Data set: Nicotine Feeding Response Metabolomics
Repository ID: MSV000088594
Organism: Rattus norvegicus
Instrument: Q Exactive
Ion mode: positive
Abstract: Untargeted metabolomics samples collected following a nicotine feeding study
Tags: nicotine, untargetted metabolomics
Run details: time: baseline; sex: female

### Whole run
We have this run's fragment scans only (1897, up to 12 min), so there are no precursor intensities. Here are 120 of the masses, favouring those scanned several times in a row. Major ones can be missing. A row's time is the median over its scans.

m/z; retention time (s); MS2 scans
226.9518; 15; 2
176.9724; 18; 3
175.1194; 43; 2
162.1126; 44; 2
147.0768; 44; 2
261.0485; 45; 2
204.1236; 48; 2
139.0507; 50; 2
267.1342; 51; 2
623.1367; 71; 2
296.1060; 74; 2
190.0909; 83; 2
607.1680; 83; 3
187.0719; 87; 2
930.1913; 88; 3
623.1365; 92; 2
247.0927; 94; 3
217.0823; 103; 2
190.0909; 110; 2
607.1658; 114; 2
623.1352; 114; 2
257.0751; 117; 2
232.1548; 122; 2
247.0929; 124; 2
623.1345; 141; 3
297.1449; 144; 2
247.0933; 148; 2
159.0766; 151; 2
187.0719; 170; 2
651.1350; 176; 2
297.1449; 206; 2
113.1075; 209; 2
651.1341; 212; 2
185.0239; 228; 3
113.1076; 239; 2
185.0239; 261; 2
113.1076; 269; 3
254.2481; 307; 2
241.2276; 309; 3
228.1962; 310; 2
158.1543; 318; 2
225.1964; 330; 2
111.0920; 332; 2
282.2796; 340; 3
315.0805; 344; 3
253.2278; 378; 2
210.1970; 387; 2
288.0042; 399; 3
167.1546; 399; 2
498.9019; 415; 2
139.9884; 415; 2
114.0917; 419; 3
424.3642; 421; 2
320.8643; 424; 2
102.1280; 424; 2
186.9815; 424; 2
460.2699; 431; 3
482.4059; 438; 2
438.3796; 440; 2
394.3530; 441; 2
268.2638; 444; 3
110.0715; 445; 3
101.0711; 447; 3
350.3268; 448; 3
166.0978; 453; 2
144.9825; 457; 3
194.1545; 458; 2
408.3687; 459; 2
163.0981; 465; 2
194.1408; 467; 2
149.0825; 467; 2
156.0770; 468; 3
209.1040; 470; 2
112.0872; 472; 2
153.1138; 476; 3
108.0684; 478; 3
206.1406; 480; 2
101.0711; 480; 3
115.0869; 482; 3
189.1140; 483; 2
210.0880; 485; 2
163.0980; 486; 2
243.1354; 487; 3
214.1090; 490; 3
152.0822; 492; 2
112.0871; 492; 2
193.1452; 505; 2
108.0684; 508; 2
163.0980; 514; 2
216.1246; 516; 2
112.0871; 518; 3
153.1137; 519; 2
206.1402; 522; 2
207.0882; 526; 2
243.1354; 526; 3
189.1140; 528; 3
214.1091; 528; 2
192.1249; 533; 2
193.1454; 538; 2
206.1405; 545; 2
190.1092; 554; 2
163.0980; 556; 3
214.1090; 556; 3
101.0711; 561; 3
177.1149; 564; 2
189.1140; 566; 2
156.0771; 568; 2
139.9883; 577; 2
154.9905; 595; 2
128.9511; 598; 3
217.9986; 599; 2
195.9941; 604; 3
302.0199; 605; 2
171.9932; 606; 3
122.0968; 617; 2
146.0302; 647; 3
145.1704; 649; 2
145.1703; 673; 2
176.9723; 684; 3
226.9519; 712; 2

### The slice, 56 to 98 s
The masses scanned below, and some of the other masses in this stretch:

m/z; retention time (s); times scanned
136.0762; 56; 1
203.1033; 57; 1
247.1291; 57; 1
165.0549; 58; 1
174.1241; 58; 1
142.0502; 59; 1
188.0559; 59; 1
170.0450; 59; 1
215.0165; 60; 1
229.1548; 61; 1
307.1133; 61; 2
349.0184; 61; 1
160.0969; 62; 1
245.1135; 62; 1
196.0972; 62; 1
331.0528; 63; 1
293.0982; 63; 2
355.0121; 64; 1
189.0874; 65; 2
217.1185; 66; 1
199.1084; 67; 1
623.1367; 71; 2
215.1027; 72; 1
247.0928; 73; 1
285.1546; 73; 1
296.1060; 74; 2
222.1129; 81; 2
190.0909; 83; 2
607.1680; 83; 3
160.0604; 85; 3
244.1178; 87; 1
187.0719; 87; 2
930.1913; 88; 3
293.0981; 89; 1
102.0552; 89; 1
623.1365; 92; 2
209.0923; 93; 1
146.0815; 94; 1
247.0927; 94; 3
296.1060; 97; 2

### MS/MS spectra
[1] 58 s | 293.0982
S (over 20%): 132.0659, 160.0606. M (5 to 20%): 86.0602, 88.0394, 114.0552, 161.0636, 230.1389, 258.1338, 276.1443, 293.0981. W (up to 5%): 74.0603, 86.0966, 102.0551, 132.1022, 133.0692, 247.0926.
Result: EDTA, C10H16N2O8, [M+H]+, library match (level 2). SMILES O=C(O)CN(CCN(CC(=O)O)CC(=O)O)CC(=O)O. Belongs to Organic acids and derivatives / Carboxylic acids and derivatives.

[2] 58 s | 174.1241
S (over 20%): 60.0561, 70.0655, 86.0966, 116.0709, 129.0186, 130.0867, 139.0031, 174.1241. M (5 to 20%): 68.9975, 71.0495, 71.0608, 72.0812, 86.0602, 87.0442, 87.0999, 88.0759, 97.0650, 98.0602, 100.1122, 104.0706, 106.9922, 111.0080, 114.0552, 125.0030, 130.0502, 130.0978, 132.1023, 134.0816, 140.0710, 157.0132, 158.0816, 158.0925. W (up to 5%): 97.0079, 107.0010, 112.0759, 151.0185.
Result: Peaks explained: 158.0925 C6H12N3O2+, 130.0978 C5H12N3O+, 130.0867 C6H12NO2+, 116.0709 C5H10NO2+, 86.0966 C5H12N+, 70.0655 C4H8N+. Likely formula C7H15N3O2 ([M+H]+, ion C7H16N3O2+). Estimated probability 0.75.
Possible structures for C7H15N3O2 [M+H]+ (probability): NIO, CC(=N)NCCCC(N)C(=O)O 0.07; 2-amino-5-(2-aminoethylideneamino)pentanoic acid, NCC=NCCCC(N)C(=O)O 0.04; not listed 0.89

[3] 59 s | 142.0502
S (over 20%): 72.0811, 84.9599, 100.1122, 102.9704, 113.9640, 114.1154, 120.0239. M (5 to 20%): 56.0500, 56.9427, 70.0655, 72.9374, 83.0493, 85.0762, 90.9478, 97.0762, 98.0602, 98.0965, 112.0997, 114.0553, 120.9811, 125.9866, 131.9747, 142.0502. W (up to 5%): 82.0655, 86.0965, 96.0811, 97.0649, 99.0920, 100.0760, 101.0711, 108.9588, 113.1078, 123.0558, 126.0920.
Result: Neutral losses: CO to 114.0553. Best ion formula, uncertain: C6H8NO3+. Another ion of the same compound would help confirm this. Some main peaks are unassigned, so the spectrum may be mixed.

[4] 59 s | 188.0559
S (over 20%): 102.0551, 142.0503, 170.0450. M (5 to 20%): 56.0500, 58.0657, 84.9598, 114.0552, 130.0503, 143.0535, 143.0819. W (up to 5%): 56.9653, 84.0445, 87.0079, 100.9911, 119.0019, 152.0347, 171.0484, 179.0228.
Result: Composition C7H10NO5+; not identified further. Estimated probability 1.00. Class: Carboxylic acids and derivatives.
Possible structures for C7H9NO5 [M+H]+ (probability): Macpca, O=C(O)CC(=O)NC1(C(=O)O)CC1 0.25; not listed 0.75

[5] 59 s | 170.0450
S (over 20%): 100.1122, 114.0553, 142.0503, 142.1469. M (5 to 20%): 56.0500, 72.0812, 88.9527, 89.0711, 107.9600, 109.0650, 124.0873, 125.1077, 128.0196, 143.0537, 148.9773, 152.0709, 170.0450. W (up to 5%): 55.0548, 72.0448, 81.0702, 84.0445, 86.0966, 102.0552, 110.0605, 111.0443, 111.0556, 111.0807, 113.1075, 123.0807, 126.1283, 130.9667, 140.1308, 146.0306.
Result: Composition C7H8NO4+; not identified further. Another ion of the same compound would help confirm this. Estimated probability 0.98.

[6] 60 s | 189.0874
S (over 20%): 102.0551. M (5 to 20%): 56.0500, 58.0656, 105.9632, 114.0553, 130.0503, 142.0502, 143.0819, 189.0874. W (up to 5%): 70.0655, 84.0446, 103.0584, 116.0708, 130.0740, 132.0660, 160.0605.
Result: Composition C7H13N2O4+; not identified further. Estimated probability 1.00. Class: Carboxylic acids and derivatives. Possibly formed in the source.

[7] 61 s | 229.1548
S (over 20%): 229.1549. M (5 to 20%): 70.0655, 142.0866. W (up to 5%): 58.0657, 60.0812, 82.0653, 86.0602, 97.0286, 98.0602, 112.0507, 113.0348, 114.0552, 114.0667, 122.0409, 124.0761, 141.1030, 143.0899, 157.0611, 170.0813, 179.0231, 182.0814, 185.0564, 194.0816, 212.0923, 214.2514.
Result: Assigned ions: 142.0866 C7H12NO2+, 124.0761 C7H10NO+, 70.0655 C4H8N+. Composition C11H21N2O3+; not identified further. Estimated probability 1.00. Class: Carboxylic acids and derivatives.
Possible structures for C11H20N2O3 [M]+ (probability): Tmap, CC(C(=O)N1CCCC1C(=O)[O-])[N+](C)(C)C 0.27; not listed 0.73

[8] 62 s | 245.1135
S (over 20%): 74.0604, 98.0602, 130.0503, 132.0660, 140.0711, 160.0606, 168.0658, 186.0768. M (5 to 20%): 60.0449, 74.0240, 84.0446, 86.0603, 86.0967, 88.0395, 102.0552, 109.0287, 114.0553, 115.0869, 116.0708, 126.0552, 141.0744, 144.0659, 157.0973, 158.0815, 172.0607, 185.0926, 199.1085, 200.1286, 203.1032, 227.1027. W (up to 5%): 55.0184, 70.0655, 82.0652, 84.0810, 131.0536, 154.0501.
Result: Neutral losses: C2H2O to 203.1032, CH2O2 to 199.1085, C2H4O2 to 185.0926. Assigned product ions: 140.0711 C7H10NO2+, 130.0503 C5H8NO3+. Likely formula C10H16N2O5 ([M+H]+, ion C10H17N2O5+). Estimated probability 0.84. Class: Carboxylic acids and derivatives.

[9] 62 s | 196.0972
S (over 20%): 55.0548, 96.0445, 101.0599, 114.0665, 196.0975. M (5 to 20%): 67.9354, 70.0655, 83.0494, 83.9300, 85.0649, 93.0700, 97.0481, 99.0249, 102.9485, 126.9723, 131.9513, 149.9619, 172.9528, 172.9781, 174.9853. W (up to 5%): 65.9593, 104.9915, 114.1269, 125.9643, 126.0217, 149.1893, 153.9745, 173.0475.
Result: Composition C10H14NO3+; not identified further. This scan alone may not settle the call. Estimated probability 0.97.
Possible structures for C10H13NO3 [M+H]+ (probability): 5-(4-oxo-1-pyridinyl)pentanoic acid, O=C(O)CCCCn1ccc(=O)cc1 0.13; not listed 0.87

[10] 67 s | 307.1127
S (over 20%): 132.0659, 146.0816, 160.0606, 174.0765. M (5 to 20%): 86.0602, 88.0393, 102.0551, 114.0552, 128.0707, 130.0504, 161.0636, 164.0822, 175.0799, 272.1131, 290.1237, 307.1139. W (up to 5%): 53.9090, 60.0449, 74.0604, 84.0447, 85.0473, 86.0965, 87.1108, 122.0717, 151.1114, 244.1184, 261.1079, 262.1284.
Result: Assigned product ions: 174.0765 C7H12NO4+, 160.0606 C6H10NO4+, 132.0659 C5H10NO3+. Likely formula C11H18N2O8 ([M+H]+, ion C11H19N2O8+). Estimated probability 0.98. Class: Carboxylic acids and derivatives.
Possible structures for C11H18N2O8 [M+H]+ (probability): CC(C(=O)O)N(CCN(CC(=O)O)CC(=O)O)CC(=O)O 0.14; COC(=O)CN(CCN(CC(=O)O)CC(=O)O)CC(=O)O (in silico) 0.04; CC(CN(CC(=O)O)CC(=O)O)N(CC(=O)O)CC(=O)O 0.03; not listed 0.79

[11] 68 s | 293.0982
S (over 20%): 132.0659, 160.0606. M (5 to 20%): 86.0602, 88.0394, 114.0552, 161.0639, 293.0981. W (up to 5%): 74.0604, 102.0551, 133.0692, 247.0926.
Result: Assigned product ions: 160.0606 C6H10NO4+, 132.0659 C5H10NO3+, 114.0552 C5H8NO2+, 102.0551 C4H8NO2+, 88.0394 C3H6NO2+, 86.0602 C4H8NO+. C10H16N2O8, seen as [M+H]+. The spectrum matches EDTA, O=C(O)CN(CCN(CC(=O)O)CC(=O)O)CC(=O)O (MSI level 2). Class: Organic acids and derivatives > Carboxylic acids and derivatives.

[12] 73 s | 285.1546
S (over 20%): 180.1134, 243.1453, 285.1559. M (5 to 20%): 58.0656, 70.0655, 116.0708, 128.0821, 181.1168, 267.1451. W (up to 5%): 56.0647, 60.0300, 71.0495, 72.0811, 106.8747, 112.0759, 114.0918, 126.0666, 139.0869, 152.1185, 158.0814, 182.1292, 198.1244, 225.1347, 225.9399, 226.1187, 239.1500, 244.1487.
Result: Neutral losses: H2O to 267.1451, C2H2O to 243.1453. Assigned ions: 243.1453 C10H19N4O3+, 180.1134 C9H14N3O+. Likely formula C12H20N4O4 ([M+H]+, ion C12H21N4O4+). Estimated probability 0.82. Class: Carboxylic acids and derivatives.

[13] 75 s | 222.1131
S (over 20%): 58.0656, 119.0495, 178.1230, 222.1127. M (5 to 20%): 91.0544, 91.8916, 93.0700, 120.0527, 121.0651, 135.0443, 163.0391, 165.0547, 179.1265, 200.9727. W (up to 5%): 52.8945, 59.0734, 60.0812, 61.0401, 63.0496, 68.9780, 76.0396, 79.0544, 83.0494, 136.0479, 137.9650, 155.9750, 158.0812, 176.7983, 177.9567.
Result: Fragments: 178.1230 C11H16NO+, 165.0547 C9H9O3+, 119.0495 C8H7O+, 58.0656 C3H8N+. Composition C12H16NO3+; not identified further. Estimated probability 1.00.

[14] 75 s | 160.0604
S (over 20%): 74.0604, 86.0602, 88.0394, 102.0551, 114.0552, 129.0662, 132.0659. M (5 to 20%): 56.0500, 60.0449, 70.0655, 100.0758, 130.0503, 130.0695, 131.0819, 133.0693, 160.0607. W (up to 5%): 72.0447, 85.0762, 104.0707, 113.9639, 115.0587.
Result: Composition C6H10NO4+; not identified further. Possibly formed in the source. Estimated probability 0.98.

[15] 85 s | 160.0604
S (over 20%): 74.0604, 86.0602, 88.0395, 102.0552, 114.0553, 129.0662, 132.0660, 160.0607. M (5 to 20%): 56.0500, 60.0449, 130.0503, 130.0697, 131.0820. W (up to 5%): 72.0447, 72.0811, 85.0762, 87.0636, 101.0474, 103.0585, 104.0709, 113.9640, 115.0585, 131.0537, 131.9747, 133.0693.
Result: Peaks explained: 132.0660 C5H10NO3+, 114.0553 C5H8NO2+, 88.0395 C3H6NO2+, 86.0602 C4H8NO+. Composition C6H10NO4+; not identified further. Possibly formed in the source. Estimated probability 0.98.

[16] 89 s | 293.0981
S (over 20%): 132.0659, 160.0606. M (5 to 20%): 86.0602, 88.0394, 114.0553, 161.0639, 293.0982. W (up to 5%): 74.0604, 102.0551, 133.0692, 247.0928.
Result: [M+H]+ of EDTA (C10H16N2O8); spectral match. C(CN(CC(=O)O)CC(=O)O)N(CC(=O)O)CC(=O)O. Belongs to Carboxylic acids and derivatives.

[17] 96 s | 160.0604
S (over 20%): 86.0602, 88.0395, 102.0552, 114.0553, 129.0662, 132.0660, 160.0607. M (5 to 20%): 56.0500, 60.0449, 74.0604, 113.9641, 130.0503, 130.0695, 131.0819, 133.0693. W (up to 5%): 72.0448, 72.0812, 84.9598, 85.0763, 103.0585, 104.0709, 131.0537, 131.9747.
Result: Composition C6H10NO4+; not identified further. Possibly formed in the source. Estimated probability 0.98.

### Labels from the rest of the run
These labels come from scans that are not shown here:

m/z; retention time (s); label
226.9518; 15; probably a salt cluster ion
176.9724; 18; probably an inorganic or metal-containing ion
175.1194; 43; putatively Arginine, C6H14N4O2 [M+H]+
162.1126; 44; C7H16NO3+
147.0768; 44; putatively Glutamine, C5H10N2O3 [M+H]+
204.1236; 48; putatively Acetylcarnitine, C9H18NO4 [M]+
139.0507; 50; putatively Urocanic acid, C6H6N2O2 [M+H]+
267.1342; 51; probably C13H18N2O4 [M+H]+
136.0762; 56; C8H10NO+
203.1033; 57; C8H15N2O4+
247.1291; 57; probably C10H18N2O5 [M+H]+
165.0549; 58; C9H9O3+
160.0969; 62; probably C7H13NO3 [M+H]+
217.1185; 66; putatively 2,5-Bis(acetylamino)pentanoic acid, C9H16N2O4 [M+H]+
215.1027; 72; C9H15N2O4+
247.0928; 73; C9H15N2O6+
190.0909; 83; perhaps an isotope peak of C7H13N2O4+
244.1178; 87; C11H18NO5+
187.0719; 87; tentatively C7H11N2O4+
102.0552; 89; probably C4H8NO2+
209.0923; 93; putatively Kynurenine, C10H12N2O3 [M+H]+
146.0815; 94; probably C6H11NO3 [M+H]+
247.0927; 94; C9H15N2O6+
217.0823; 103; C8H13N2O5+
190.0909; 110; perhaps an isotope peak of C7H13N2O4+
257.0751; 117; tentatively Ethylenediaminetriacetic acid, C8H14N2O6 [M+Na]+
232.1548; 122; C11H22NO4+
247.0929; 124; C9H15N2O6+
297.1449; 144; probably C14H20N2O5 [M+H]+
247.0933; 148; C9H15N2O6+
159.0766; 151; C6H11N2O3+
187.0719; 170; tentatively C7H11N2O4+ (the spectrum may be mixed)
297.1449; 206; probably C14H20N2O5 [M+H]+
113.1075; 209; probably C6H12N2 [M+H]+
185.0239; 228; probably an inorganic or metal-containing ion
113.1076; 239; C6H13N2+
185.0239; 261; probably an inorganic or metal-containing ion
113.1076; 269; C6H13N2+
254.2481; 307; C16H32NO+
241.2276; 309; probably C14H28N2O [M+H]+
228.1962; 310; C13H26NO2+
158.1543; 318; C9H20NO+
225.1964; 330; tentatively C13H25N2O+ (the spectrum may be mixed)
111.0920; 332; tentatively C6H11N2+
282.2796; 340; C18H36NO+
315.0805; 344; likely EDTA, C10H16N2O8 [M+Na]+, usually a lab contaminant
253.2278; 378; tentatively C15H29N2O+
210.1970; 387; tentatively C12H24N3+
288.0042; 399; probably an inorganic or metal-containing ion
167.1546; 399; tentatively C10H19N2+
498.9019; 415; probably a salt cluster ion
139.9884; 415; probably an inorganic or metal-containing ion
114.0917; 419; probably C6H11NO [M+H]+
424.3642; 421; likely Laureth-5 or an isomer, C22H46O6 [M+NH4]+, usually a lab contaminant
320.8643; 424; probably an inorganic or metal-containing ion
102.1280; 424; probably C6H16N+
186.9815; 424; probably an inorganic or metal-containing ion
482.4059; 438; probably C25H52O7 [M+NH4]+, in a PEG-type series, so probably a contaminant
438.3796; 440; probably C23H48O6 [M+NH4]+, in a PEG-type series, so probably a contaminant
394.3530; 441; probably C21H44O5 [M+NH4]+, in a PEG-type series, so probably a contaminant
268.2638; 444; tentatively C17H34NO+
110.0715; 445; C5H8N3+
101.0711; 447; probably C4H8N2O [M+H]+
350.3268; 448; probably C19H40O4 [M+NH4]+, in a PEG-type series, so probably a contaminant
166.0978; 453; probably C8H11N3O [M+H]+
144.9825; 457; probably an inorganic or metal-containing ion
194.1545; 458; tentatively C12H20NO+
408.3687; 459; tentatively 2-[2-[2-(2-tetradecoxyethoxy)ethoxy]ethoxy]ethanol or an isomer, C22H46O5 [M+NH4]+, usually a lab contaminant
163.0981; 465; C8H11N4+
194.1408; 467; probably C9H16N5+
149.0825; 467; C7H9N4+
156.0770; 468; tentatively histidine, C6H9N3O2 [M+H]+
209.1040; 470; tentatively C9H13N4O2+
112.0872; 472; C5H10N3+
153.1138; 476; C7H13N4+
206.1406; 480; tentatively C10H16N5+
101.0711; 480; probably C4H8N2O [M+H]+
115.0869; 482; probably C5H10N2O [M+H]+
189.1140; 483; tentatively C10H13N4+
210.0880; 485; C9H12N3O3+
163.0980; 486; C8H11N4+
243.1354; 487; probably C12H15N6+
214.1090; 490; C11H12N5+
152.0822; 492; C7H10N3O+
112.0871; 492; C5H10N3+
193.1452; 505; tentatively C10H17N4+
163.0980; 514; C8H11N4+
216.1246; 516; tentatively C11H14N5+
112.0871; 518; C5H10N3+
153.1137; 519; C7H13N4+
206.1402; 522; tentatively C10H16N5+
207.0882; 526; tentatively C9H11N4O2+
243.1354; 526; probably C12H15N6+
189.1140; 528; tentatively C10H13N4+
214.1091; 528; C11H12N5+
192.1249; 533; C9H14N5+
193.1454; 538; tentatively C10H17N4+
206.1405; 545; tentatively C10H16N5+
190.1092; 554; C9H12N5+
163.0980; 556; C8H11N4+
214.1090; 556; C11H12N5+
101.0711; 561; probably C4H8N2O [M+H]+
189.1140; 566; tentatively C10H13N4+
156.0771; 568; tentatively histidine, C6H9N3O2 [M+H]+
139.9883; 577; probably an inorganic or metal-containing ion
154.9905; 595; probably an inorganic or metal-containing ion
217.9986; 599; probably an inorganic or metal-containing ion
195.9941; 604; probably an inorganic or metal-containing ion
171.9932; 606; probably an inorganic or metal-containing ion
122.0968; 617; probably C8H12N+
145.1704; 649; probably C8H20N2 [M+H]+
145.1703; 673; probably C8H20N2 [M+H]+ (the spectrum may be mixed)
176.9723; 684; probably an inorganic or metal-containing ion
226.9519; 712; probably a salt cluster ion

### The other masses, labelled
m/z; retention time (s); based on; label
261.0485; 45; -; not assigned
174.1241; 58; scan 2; probably C7H15N3O2 [M+H]+
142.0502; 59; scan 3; tentatively C6H8NO3+ (the spectrum may be mixed)
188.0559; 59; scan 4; C7H10NO5+
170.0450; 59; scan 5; probably C7H8NO4+
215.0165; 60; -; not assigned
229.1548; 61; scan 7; C11H21N2O3+
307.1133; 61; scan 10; probably C11H18N2O8 [M+H]+
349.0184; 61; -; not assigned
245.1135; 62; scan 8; probably C10H16N2O5 [M+H]+
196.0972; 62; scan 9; probably C10H14NO3+
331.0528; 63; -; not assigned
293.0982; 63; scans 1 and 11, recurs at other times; putatively EDTA, C10H16N2O8 [M+H]+, usually a lab contaminant (perhaps background, or a peak's tail)
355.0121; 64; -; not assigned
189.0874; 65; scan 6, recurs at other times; C7H13N2O4+ (perhaps background, or a peak's tail)
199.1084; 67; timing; probably [M+H-H2O]+ of the molecule that gives 217.1185 (putatively 2,5-Bis(acetylamino)pentanoic acid)
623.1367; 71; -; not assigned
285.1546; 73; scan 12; probably C12H20N4O4 [M+H]+
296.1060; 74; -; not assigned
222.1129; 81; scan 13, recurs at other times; C12H16NO3+ (perhaps background, or a peak's tail)
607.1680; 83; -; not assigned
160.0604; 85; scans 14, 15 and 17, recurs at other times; C6H10NO4+ (perhaps background, or a peak's tail)
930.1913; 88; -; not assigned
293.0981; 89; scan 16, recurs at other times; putatively EDTA, C10H16N2O8 [M+H]+, usually a lab contaminant (perhaps background, or a peak's tail)
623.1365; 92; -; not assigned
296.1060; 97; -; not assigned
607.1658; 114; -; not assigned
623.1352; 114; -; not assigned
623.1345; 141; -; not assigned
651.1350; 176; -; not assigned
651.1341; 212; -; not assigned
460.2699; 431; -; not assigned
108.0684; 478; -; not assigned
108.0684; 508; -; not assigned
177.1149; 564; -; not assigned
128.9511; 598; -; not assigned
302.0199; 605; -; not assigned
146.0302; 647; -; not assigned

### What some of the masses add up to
- At 66 s, 2 masses probably come from one molecule, putatively 2,5-Bis(acetylamino)pentanoic acid (C9H16N2O4): 217.1185 [M+H]+ and 199.1084 [M+H-H2O]+.